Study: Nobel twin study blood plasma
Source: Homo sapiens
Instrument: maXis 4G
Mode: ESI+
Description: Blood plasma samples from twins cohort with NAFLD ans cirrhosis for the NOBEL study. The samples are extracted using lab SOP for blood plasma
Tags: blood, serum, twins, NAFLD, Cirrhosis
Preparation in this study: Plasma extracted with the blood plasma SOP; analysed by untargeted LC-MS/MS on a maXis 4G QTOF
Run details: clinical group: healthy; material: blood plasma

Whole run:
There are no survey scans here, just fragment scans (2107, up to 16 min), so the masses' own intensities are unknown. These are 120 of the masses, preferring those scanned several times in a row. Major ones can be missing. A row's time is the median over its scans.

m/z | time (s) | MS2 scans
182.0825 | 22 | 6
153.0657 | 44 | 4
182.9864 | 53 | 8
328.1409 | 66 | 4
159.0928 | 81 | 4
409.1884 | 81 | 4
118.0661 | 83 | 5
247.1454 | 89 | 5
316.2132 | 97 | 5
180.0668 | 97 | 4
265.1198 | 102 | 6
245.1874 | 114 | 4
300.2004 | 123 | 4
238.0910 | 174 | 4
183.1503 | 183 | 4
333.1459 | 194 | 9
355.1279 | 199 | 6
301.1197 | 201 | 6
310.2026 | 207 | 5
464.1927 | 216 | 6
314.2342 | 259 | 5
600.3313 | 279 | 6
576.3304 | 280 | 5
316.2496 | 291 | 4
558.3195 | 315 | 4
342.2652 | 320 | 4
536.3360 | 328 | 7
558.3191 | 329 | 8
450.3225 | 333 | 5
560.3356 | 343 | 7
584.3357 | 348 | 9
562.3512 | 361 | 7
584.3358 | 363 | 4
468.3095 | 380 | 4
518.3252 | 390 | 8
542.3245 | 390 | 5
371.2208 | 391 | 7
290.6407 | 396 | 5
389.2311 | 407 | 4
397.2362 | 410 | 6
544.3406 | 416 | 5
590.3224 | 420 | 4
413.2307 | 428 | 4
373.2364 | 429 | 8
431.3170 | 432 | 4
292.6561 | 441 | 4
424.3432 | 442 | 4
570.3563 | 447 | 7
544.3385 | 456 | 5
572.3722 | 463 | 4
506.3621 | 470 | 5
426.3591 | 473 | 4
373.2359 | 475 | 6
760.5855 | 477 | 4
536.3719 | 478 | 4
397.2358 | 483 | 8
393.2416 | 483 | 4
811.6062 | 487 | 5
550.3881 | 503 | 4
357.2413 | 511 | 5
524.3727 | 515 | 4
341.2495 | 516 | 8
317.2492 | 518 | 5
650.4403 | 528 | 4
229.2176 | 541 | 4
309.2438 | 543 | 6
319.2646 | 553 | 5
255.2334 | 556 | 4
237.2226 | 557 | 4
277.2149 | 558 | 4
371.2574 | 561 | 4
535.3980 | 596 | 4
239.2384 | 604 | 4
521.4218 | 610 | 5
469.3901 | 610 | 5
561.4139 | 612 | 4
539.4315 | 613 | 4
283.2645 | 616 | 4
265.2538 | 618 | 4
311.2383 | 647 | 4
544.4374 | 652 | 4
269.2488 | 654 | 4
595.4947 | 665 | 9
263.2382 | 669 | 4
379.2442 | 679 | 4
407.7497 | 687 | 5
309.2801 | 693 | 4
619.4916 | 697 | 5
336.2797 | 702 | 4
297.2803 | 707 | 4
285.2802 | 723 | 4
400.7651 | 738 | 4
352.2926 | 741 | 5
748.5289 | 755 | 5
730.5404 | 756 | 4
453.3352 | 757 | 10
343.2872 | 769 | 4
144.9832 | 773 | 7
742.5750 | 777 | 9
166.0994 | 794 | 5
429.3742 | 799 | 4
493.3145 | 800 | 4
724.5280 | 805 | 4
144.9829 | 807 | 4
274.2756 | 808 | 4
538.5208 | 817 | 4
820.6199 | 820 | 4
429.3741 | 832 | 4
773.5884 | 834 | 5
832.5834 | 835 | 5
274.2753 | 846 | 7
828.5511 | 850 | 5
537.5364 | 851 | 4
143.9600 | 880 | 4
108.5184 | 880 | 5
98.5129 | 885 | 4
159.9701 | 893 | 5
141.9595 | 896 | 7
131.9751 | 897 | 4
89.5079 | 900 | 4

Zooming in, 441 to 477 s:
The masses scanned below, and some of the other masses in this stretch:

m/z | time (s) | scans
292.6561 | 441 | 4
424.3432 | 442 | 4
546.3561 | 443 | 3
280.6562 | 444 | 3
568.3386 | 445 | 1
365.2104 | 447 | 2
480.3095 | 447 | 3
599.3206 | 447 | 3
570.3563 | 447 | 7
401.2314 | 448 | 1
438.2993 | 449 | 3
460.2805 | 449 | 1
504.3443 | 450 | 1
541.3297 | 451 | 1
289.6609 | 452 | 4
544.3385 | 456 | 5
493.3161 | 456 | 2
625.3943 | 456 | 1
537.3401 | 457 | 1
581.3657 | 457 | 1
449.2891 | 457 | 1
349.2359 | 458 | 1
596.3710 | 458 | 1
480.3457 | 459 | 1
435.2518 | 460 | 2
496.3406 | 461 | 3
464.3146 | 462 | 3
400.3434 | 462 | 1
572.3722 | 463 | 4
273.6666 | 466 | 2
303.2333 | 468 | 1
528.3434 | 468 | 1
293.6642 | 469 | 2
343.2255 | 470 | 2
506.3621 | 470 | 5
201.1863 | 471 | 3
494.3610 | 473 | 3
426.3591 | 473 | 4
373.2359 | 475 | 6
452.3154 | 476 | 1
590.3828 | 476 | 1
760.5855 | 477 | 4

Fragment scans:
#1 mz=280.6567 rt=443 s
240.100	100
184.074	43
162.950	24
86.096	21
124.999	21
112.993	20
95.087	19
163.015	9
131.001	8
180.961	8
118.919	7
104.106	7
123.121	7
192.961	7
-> Reads as inorganic or metal-containing ion. This scan alone may not settle the call.

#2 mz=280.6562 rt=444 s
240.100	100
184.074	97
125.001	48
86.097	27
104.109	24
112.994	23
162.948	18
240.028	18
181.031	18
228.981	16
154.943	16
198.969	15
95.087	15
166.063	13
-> Reads as inorganic or metal-containing ion. This scan alone may not settle the call.

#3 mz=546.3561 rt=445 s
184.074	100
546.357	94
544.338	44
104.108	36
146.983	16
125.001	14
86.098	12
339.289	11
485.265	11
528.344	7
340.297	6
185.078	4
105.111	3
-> Probably LPC 20:3, C28H52NO7P, as [M+H]+.
Peak formulas, by exact mass:
m/z 86.098 C5H12N+
m/z 104.108 C5H14NO+
m/z 125.001 C2H6O4P+
m/z 184.074 C5H15NO4P+
m/z 339.289 C21H39O3+
m/z 528.344 C28H51NO6P+ (H2O lost)
m/z 546.357 C28H53NO7P+ precursor

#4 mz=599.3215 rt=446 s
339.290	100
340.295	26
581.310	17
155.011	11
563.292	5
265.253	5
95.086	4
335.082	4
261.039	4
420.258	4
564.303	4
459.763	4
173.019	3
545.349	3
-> Tentatively the lipid LPI 18:1 (C27H51O12P, [M+H]+). This scan alone may not settle the call.
Peak formulas, by exact mass:
m/z 95.086 C7H11+
m/z 155.011 C3H8O5P+
m/z 265.253 C18H33O+
m/z 339.290 C21H39O3+
m/z 581.310 C27H50O11P+ (H2O lost)

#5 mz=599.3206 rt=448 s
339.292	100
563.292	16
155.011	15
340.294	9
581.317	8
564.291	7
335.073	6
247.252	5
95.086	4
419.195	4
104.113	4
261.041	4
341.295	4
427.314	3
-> Probably LPI 18:1, C27H51O12P, as [M+H]+.
Peak formulas, by exact mass:
m/z 95.086 C7H11+
m/z 155.011 C3H8O5P+
m/z 339.292 C21H39O3+
m/z 581.317 C27H50O11P+ (H2O lost)

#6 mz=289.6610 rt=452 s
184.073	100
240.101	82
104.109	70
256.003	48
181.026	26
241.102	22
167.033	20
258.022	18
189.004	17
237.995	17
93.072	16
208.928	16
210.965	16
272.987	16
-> No formula scored well. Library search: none.

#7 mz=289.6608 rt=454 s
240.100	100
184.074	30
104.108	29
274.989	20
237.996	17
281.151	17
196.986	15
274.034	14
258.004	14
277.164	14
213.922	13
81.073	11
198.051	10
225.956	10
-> No formula scored well. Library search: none.

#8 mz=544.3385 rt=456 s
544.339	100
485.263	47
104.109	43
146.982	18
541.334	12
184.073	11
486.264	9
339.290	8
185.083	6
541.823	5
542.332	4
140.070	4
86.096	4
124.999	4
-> Tentatively the lipid LPC 18:1 (C26H52NO7P, [M+Na]+).
Peak formulas, by exact mass:
m/z 86.096 C5H12N+
m/z 104.109 C5H14NO+
m/z 146.982 C2H5NaO4P+
m/z 185.083 C9H13O4+
m/z 485.263 C23H43NaO7P+ (C3H9N lost)

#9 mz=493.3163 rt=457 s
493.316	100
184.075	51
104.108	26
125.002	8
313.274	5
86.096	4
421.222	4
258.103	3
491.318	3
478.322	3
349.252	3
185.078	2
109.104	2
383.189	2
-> By mass alone: 104.108 C5H14NO+, 86.096 C5H12N+. Often a marker: 104.108 (choline); isomers are possible. No formula scored well. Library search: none.

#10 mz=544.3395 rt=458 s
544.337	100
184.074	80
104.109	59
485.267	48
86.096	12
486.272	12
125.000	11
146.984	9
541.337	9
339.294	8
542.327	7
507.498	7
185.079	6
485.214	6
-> Ion formula probably C26H52NNaO7P+.
Peak formulas, by exact mass:
m/z 86.096 C5H12N+
m/z 104.109 C5H14NO+
m/z 146.984 C4H4O4P+
m/z 485.267 C23H43NaO7P+ (C3H9N lost)
m/z 544.337 C26H52NNaO7P+ precursor

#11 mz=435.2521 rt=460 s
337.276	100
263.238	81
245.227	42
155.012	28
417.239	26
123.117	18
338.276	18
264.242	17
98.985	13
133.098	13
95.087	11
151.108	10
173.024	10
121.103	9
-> Tentatively the lipid LPA 18:2 (C21H39O7P, [M+H]+).
Peak formulas, by exact mass:
m/z 95.087 C7H11+
m/z 98.985 H4O4P+
m/z 121.103 C9H13+
m/z 123.117 C9H15+
m/z 155.012 C3H8O5P+
m/z 245.227 C18H29+
m/z 263.238 C18H31O+
m/z 337.276 C21H37O3+ (H3PO4 lost)
m/z 417.239 C21H38O6P+ (H2O lost)

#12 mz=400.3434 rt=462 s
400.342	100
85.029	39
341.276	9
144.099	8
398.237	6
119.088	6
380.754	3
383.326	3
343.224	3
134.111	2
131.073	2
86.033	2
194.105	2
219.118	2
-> The ion is C23H46NO4+. Likely class: Fatty Acyls.
Peak formulas, by exact mass:
m/z 85.029 C4H5O2+
m/z 400.342 C23H46NO4+ precursor

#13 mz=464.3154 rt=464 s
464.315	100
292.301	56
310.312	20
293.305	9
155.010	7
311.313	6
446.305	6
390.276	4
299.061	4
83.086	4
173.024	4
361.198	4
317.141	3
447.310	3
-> Likely formula C23H46NO6P ([M+H]+, ion C23H47NO6P+). Likely class: Glycerophospholipids.
Peak formulas, by exact mass:
m/z 83.086 C6H11+
m/z 155.010 C3H8O5P+
m/z 292.301 C20H38N+
m/z 310.312 C20H40NO+
m/z 390.276 C20H41NO4P+ (C3H6O2 lost)
m/z 446.305 C23H45NO5P+ (H2O lost)
m/z 464.315 C23H47NO6P+ precursor
Possible structures for C23H46NO6P [M+H]+ (probability):
CCCCCC=CCC=CCCCCCCCCNCCOP(=O)(O)OCC(O)CO (in silico) (0.14)
not listed (0.86)

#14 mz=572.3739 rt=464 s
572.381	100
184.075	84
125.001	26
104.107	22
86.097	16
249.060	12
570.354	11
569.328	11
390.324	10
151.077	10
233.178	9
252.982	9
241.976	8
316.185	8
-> Fragments are those of a lysophosphatidylcholine. Mass fits LPC 22:4, C30H54NO7P, as [M+H]+. The chain is known only by its carbons and double bonds.
Peak formulas, by exact mass:
m/z 86.097 C5H12N+
m/z 104.107 C5H14NO+
m/z 125.001 C2H6O4P+
m/z 151.077 C9H11O2+
m/z 233.178 C12H25O4+
m/z 572.381 C30H55NO7P+ precursor

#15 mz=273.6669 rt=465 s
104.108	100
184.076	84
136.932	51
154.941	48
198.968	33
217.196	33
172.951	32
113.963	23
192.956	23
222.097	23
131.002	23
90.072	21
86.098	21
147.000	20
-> Reads as inorganic or metal-containing ion. This scan alone may not settle the call.

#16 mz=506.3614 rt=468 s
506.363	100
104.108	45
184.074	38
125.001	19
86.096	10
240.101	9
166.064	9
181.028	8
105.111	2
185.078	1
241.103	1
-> Tentatively the lipid LPC O-18:2 (C26H52NO6P, [M+H]+).
Peak formulas, by exact mass:
m/z 86.096 C5H12N+
m/z 104.108 C5H14NO+
m/z 125.001 C2H6O4P+
m/z 166.064 C5H13NO3P+
m/z 181.028 C5H10O5P+
m/z 184.074 C5H15NO4P+
m/z 240.101 C8H19NO5P+
m/z 506.363 C26H53NO6P+ precursor

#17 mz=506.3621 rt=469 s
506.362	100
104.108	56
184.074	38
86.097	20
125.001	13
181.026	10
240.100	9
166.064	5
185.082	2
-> [M+H]+ of LPC O-18:2, C26H52NO6P.
Peak formulas, by exact mass:
m/z 86.097 C5H12N+
m/z 104.108 C5H14NO+
m/z 125.001 C2H6O4P+
m/z 166.064 C5H13NO3P+
m/z 181.026 C5H10O5P+
m/z 184.074 C5H15NO4P+
m/z 240.100 C8H19NO5P+
m/z 506.362 C26H53NO6P+ precursor

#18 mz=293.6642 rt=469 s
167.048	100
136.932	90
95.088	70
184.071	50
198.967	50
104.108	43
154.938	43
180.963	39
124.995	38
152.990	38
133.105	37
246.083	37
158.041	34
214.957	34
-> No formula scored well. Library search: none.

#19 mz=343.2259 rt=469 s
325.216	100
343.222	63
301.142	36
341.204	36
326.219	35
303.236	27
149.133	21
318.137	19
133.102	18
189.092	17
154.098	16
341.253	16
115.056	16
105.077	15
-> Precursor loses H2O to 325.216. By mass alone: 149.133 C11H17+, 133.102 C10H13+, 115.056 C9H7+. No formula scored well. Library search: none.

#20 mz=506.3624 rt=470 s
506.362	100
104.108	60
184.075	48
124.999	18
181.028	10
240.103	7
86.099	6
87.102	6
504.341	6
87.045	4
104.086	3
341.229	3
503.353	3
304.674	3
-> Likely formula C26H52NO6P ([M+H]+, ion C26H53NO6P+). This scan alone may not settle the call.
Peak formulas, by exact mass:
m/z 87.045 C4H7O2+
m/z 104.108 C5H14NO+
m/z 181.028 C5H10O5P+
m/z 506.362 C26H53NO6P+ precursor

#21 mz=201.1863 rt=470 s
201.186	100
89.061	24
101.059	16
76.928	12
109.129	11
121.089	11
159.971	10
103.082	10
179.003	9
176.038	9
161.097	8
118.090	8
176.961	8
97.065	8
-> The ion is C12H25O2+. This scan alone may not settle the call.

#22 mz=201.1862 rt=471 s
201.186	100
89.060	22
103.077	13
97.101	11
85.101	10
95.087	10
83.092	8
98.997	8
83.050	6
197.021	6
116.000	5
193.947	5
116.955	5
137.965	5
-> Likely formula C12H24O2 ([M+H]+, ion C12H25O2+).
Peak formulas, by exact mass:
m/z 83.050 C5H7O+
m/z 85.101 C6H13+
m/z 95.087 C7H11+
m/z 97.101 C7H13+
m/z 103.077 C5H11O2+ (C7H14 lost)
m/z 201.186 C12H25O2+ precursor

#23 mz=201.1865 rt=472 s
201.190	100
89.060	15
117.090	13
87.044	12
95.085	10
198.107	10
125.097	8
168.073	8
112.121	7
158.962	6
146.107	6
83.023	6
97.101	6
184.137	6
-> By mass alone: 97.101 C7H13+, 89.060 C4H9O2+. Often a marker: 89.060 (polyethylene glycol unit); isomers are possible. No formula scored well. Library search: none.

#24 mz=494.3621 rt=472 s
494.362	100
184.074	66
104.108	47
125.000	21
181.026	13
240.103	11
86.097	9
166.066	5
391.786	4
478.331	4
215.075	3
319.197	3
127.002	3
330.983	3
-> Likely formula C25H52NO6P ([M+H]+, ion C25H53NO6P+).
Peak formulas, by exact mass:
m/z 86.097 C5H12N+
m/z 104.108 C5H14NO+
m/z 125.000 C2H6O4P+
m/z 181.026 C5H10O5P+
m/z 184.074 C5H15NO4P+
m/z 478.331 C24H49NO6P+ (CH4 lost)
m/z 494.362 C25H53NO6P+ precursor

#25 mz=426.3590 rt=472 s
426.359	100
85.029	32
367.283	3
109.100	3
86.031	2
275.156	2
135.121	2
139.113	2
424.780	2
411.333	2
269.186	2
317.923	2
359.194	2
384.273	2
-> The ion is C25H48NO4+.
Peak formulas, by exact mass:
m/z 85.029 C4H5O2+
m/z 139.113 C9H15O+
m/z 426.359 C25H48NO4+ precursor

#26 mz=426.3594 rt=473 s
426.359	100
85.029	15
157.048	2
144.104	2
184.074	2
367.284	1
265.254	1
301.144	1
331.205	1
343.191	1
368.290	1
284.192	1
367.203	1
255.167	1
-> Lipid: CAR 18:1 (C25H47NO4, [M+H]+). The chain is known only by its carbons and double bonds.
Peak formulas, by exact mass:
m/z 85.029 C4H5O2+
m/z 144.104 C7H14NO2+
m/z 265.254 C18H33O+
m/z 367.284 C22H39O4+ (C3H9N lost)
m/z 426.359 C25H48NO4+ precursor

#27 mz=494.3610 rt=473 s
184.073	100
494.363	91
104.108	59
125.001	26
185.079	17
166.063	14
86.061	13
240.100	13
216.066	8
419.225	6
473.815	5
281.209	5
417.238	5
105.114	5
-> Likely formula C25H52NO6P ([M+H]+, ion C25H53NO6P+).
Peak formulas, by exact mass:
m/z 86.061 C4H8NO+
m/z 104.108 C5H14NO+
m/z 125.001 C2H6O4P+
m/z 166.063 C5H13NO3P+
m/z 184.073 C5H15NO4P+
m/z 240.100 C8H19NO5P+
m/z 494.363 C25H53NO6P+ precursor

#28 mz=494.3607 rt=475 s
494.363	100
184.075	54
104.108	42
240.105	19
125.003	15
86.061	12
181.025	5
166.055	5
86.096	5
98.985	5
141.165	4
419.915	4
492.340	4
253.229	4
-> Likely formula C25H52NO6P ([M+H]+, ion C25H53NO6P+).
Peak formulas, by exact mass:
m/z 86.061 C4H8NO+
m/z 86.096 C5H12N+
m/z 98.985 H4O4P+
m/z 104.108 C5H14NO+
m/z 141.165 C10H21+
m/z 494.363 C25H53NO6P+ precursor

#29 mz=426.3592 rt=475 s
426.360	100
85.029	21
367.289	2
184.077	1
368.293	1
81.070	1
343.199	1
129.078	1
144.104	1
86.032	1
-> [M+H]+ of CAR 18:1, C25H47NO4 (rule-based lipid annotation). The chain is known only by its carbons and double bonds.
Peak formulas, by exact mass:
m/z 81.070 C6H9+
m/z 85.029 C4H5O2+
m/z 367.289 C22H39O4+ (C3H9N lost)
m/z 426.360 C25H48NO4+ precursor

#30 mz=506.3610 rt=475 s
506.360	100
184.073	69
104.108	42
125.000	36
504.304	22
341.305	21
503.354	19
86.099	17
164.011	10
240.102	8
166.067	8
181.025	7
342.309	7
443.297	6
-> Probably LPC O-18:2, C26H52NO6P, as [M+H]+.
Peak formulas, by exact mass:
m/z 104.108 C5H14NO+
m/z 125.000 C2H6O4P+
m/z 164.011 C4H7NO4P+
m/z 166.067 C12H8N+
m/z 184.073 C5H15NO4P+
m/z 341.305 C21H41O3+
m/z 443.297 C24H44O5P+
m/z 506.360 C26H53NO6P+ precursor

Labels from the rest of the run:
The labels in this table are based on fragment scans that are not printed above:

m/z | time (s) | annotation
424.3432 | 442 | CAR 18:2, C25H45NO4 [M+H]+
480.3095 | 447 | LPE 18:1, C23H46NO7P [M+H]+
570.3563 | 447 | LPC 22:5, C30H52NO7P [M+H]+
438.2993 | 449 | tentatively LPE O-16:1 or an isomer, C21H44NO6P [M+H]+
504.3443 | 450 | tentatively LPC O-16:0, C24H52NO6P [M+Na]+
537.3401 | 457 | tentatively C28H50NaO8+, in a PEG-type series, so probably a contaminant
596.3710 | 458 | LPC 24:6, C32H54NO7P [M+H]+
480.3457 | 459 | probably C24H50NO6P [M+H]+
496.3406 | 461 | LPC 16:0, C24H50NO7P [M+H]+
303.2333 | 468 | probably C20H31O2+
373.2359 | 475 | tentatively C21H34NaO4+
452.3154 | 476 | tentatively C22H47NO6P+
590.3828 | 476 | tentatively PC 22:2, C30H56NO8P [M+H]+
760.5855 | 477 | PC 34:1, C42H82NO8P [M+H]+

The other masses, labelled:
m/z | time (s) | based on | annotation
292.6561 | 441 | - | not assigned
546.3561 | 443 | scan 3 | likely LPC 20:3, C28H52NO7P [M+H]+
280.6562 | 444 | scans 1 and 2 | probably an inorganic or metal-containing ion
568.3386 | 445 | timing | probably [M+Na]+ of the molecule that gives 546.3561 (likely LPC 20:3)
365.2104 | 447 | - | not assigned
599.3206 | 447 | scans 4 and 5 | likely LPI 18:1, C27H51O12P [M+H]+
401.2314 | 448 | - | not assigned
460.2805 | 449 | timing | probably [M+Na]+ of the molecule that gives 438.2993 (tentatively LPE O-16:1 or an isomer)
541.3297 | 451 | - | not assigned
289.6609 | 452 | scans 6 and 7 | not assigned
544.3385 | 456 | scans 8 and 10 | tentatively LPC 18:1, C26H52NO7P [M+Na]+
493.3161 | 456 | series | likely an ethoxylated polymer, in a series with steps of C2H4O
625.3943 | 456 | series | likely an ethoxylated polymer, in a series with steps of C2H4O
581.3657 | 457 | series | likely an ethoxylated polymer, in a series with steps of C2H4O
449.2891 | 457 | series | likely an ethoxylated polymer, in a series with steps of C2H4O
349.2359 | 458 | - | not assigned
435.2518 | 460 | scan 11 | tentatively LPA 18:2, C21H39O7P [M+H]+
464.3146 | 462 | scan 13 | probably C23H46NO6P [M+H]+
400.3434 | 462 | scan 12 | C23H46NO4+
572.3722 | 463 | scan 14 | LPC 22:4, C30H54NO7P [M+H]+
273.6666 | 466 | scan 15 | probably an inorganic or metal-containing ion
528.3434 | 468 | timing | probably [M+Na]+ of the molecule that gives 506.3621 (LPC O-18:2)
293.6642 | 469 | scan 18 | not assigned
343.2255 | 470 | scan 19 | not assigned
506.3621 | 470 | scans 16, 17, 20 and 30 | LPC O-18:2, C26H52NO6P [M+H]+
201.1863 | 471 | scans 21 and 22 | probably C12H24O2 [M+H]+
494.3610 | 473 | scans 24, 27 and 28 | probably C25H52NO6P [M+H]+
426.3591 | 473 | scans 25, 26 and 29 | CAR 18:1, C25H47NO4 [M+H]+

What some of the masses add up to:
- At 443 s, 2 masses probably come from one molecule, likely LPC 20:3 (C28H52NO7P): 546.3561 [M+H]+ and 568.3386 [M+Na]+.
- At 449 s, 2 masses probably come from one molecule, tentatively LPE O-16:1 or an isomer (C21H44NO6P): 438.2993 [M+H]+ and 460.2805 [M+Na]+.
- At 470 s, 2 masses probably come from one molecule, LPC O-18:2 (C26H52NO6P): 506.3621 [M+H]+ and 528.3434 [M+Na]+.